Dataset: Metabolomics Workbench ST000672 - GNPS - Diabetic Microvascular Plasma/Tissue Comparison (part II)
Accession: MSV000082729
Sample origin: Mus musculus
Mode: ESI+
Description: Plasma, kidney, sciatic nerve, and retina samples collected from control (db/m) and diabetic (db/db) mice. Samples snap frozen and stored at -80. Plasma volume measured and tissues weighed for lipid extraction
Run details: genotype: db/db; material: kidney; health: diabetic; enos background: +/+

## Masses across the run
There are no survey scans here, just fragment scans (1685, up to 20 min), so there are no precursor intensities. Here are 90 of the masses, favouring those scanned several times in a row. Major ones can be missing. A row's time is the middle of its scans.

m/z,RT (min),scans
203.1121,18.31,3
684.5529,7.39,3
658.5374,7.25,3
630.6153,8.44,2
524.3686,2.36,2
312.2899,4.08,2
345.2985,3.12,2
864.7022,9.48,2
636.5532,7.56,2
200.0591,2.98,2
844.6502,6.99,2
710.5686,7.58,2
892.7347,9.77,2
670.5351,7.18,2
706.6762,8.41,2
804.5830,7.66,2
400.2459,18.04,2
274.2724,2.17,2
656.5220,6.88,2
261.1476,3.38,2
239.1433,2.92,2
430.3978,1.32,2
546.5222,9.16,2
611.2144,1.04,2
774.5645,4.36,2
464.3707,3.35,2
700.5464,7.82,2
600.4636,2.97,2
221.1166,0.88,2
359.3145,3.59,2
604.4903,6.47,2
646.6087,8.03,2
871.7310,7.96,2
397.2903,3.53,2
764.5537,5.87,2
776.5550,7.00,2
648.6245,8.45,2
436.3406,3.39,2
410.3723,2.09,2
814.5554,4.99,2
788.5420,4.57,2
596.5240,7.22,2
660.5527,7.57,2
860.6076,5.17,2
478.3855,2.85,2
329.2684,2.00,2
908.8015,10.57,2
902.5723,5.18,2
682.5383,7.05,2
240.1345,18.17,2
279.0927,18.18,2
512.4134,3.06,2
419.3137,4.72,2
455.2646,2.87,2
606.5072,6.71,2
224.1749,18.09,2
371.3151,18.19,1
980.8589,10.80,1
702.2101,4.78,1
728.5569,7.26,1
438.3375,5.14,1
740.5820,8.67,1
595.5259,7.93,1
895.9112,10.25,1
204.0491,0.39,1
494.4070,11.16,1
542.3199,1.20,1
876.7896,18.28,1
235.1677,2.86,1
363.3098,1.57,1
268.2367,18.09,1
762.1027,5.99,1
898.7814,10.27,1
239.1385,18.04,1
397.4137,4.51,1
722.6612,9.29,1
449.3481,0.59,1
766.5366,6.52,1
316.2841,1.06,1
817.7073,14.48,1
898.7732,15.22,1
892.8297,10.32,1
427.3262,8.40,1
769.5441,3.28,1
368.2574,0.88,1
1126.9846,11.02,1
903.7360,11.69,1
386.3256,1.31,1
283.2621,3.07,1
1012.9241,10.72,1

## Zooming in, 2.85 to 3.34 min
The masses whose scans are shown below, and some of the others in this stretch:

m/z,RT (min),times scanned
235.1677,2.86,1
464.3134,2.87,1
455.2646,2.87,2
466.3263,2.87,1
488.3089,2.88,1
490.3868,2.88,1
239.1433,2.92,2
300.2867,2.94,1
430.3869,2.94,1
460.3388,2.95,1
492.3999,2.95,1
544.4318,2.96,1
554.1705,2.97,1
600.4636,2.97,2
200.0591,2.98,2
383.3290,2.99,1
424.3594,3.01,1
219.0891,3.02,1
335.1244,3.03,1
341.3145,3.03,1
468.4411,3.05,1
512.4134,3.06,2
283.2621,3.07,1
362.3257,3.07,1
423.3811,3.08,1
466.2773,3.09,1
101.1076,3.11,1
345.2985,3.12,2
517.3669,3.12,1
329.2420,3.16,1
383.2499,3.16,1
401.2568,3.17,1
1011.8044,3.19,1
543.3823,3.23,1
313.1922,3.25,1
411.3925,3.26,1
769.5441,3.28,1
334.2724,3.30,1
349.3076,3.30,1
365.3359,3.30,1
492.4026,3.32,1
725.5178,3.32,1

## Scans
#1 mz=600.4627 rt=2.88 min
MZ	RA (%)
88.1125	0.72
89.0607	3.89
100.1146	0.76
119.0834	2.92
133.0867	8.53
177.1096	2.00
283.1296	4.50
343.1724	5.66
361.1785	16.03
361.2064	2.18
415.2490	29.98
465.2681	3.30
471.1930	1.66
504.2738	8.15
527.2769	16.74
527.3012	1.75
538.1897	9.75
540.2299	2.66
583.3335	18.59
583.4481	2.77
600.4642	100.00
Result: The ion is C30H66NO10+. A better scan would help confirm this.

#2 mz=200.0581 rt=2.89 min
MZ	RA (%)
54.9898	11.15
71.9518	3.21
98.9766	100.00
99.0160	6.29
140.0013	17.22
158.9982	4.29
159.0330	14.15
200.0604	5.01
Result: Probably not a sample metabolite as such: calcium adduct ion, CaC7H14NO3+. Confidence 0.58.

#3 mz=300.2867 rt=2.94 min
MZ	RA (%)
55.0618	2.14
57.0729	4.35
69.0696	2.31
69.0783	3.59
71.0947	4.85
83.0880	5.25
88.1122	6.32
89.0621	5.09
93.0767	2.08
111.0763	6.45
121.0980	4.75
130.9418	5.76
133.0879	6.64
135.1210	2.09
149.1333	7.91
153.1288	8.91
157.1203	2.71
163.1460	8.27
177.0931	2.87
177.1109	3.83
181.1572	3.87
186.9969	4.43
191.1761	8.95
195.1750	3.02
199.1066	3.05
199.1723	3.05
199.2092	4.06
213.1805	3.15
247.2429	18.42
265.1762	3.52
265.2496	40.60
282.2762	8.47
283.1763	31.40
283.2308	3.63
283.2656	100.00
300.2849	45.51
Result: Best ion formula, uncertain: C18H38NO2+. A better scan would help confirm this.

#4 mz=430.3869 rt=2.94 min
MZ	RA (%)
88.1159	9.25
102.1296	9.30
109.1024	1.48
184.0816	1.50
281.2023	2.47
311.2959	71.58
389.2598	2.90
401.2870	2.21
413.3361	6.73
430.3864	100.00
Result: Best ion formula, uncertain: C25H52NO4+. A better scan would help confirm this. Confidence 0.72.
Fragment ions:
  311.2959 = C20H39O2+
  430.3864 = C25H52NO4+ precursor

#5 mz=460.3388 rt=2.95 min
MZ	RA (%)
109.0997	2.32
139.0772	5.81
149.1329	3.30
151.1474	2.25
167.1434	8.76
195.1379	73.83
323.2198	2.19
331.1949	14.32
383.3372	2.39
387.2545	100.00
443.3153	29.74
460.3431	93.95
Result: The ion is C28H46NO4+. Confidence 0.99.
Fragment ions:
  167.1434 = C11H19O+
  195.1379 = C12H19O2+
  387.2545 = C24H35O4+
  443.3153 = C28H43O4+
  460.3431 = C28H46NO4+ precursor

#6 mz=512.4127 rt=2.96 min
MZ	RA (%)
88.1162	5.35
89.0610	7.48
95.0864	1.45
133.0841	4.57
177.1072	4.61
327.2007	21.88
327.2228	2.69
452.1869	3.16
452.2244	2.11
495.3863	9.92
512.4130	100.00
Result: Best ion formula, uncertain: C26H58NO8+. A better scan would help confirm this. Confidence 0.69.
Fragment ions:
  95.0864 = C7H11+
  327.2007 = C14H31O8+
  495.3863 = C26H55O8+
  512.4130 = C26H58NO8+ precursor
Chance of each structure for C26H54O8 [M+NH4]+:
  Dodecylheptaglycol, CCCCCCCCCCCCOCCOCCOCCOCCOCCOCCOCCO, p=25%
  not listed, p=75%

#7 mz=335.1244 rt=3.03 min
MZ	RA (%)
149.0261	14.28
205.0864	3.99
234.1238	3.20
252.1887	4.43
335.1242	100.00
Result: Best ion formula, uncertain: C19H20NaO4+. A better scan would help confirm this.

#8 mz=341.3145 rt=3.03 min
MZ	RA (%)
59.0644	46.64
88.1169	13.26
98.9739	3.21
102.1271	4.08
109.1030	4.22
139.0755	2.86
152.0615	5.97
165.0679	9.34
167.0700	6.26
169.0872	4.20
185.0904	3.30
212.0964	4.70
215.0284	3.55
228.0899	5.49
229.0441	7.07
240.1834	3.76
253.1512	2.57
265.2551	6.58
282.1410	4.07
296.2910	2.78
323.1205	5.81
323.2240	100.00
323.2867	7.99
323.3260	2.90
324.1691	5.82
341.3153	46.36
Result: Best ion formula, uncertain: C20H41N2O2+. Another ion of the same compound would help confirm this.

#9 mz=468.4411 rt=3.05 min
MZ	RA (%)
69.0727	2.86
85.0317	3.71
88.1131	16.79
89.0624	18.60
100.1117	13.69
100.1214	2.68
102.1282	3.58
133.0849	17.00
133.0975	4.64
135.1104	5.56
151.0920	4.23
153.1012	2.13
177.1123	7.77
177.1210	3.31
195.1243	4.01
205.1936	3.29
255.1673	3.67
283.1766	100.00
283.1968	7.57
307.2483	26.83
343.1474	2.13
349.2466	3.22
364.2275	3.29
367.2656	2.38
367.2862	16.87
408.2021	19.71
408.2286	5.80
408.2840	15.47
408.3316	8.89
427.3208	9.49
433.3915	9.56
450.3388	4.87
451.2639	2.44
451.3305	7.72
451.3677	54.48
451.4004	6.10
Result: By mass alone: 100.1117 C6H14N+, 88.1131 C5H14N+. No formula scored well. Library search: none.

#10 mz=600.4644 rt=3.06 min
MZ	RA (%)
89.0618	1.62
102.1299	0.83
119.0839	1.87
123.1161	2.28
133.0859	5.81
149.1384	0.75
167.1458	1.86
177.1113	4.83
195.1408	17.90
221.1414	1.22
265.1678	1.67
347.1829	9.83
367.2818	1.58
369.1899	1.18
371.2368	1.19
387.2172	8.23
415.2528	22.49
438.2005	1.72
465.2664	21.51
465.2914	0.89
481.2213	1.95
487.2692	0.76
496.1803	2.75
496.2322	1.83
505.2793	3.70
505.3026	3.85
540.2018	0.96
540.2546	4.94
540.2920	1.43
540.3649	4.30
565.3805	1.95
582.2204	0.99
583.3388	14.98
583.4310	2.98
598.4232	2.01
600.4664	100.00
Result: The ion is C30H66NO10+. A better scan would help confirm this.

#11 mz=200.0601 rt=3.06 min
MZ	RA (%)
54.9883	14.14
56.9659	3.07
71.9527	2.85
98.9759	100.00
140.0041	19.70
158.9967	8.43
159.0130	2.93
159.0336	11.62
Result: Probably not a sample metabolite as such: calcium adduct ion, CaC7H14NO3+. Confidence 0.58.

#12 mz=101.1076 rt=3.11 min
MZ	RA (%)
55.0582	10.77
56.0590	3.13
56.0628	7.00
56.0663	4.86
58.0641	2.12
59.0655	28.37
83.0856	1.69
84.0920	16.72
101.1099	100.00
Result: By mass alone: 58.0641 C3H8N+. No formula scored well. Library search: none.

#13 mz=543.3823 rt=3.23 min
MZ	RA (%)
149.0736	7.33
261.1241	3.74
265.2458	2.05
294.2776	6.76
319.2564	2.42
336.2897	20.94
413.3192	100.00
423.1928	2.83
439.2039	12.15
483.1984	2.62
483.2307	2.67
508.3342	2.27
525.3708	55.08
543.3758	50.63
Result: Formula candidates: C29H55N2O5S+, score 0.11. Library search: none.

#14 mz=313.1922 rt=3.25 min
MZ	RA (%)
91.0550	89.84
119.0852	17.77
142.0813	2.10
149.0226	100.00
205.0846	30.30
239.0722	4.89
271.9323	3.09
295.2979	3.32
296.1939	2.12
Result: By mass alone: 119.0852 C9H11+, 91.0550 C7H7+. Often a marker: 91.0550 (benzyl or tropylium); isomers are possible. No formula scored well. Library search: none.

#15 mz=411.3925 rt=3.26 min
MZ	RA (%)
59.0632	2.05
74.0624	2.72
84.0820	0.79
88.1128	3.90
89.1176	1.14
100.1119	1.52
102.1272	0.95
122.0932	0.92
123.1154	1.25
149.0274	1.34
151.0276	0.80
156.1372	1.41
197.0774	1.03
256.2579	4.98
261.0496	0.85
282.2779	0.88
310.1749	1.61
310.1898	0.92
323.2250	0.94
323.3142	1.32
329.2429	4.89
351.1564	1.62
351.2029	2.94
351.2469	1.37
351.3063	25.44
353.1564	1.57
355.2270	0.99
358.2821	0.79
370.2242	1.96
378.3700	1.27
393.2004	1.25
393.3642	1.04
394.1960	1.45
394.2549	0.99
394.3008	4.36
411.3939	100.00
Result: By mass alone: 100.1119 C6H14N+, 88.1128 C5H14N+. No formula scored well. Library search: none.

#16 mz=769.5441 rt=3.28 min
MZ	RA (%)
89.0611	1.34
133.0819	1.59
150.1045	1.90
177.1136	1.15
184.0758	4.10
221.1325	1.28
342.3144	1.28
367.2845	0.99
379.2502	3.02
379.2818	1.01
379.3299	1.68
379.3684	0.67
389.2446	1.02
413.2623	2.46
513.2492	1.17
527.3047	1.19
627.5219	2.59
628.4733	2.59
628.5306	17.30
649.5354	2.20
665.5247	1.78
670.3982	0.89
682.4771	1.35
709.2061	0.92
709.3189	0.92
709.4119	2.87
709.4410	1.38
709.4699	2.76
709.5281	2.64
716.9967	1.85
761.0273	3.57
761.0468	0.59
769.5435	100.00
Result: Neutral losses: C2H4O2 to 709.5281, C2H8NO4P to 628.5306. No formula scored well. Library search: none.

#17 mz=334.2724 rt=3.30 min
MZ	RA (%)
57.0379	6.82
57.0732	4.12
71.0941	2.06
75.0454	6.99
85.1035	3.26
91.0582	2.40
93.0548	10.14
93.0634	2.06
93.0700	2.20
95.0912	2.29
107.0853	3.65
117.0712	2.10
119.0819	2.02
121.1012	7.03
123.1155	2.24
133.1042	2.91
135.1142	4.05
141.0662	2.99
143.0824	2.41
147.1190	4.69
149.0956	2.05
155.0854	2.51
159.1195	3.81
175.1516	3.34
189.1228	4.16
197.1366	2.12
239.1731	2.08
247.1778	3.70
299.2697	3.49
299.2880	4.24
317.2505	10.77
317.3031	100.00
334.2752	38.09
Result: By mass alone: 121.1012 C9H13+, 93.0548 C3H9O3+. No formula scored well. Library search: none.

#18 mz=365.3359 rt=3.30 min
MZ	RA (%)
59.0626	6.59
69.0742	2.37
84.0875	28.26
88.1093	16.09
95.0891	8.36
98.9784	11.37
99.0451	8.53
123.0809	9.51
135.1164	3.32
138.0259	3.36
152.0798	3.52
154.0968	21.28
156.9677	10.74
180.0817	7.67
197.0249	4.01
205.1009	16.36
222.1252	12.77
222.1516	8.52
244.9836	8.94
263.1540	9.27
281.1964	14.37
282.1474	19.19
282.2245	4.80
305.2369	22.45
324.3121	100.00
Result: By mass alone: 154.0968 C7H12N3O+, 123.0809 C8H11O+. No formula scored well. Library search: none.

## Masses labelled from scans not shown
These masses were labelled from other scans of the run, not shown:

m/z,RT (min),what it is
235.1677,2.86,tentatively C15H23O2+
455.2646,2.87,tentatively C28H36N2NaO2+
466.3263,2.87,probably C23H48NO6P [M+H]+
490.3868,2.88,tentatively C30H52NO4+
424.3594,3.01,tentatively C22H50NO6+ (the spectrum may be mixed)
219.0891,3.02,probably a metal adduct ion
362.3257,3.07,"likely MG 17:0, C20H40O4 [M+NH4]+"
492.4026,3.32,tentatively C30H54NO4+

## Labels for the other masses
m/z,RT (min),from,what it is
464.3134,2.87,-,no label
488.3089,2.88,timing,probably [M+Na]+ of the molecule that gives 466.3263 (C23H48NO6P)
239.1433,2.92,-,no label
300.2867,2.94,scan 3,tentatively C18H38NO2+
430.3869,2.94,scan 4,tentatively C25H52NO4+
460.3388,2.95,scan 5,C28H46NO4+
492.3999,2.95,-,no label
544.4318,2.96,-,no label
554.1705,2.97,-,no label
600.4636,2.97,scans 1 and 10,probably C30H66NO10+
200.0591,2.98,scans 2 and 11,probably a calcium adduct ion
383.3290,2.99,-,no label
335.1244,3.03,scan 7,tentatively C19H20NaO4+
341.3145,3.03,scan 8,tentatively C20H41N2O2+
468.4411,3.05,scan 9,no label
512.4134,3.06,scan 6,tentatively C26H58NO8+
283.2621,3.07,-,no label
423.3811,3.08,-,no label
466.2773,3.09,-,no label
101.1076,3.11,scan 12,no label
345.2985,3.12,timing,probably [M+H]+ of the molecule that gives 362.3257 (likely MG 17:0)
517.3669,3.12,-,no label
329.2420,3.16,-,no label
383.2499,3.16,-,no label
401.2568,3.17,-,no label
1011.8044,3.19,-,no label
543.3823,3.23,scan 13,no label
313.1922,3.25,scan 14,no label
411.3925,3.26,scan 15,no label
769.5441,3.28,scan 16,no label
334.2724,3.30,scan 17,no label
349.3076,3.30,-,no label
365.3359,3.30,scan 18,no label
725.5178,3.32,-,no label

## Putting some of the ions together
- At 2.87 min, 2 masses probably come from one molecule, C23H48NO6P: 466.3263 [M+H]+ and 488.3089 [M+Na]+.
- At 3.07 min, 2 masses probably come from one molecule, likely MG 17:0 (C20H40O4): 362.3257 [M+NH4]+ and 345.2985 [M+H]+.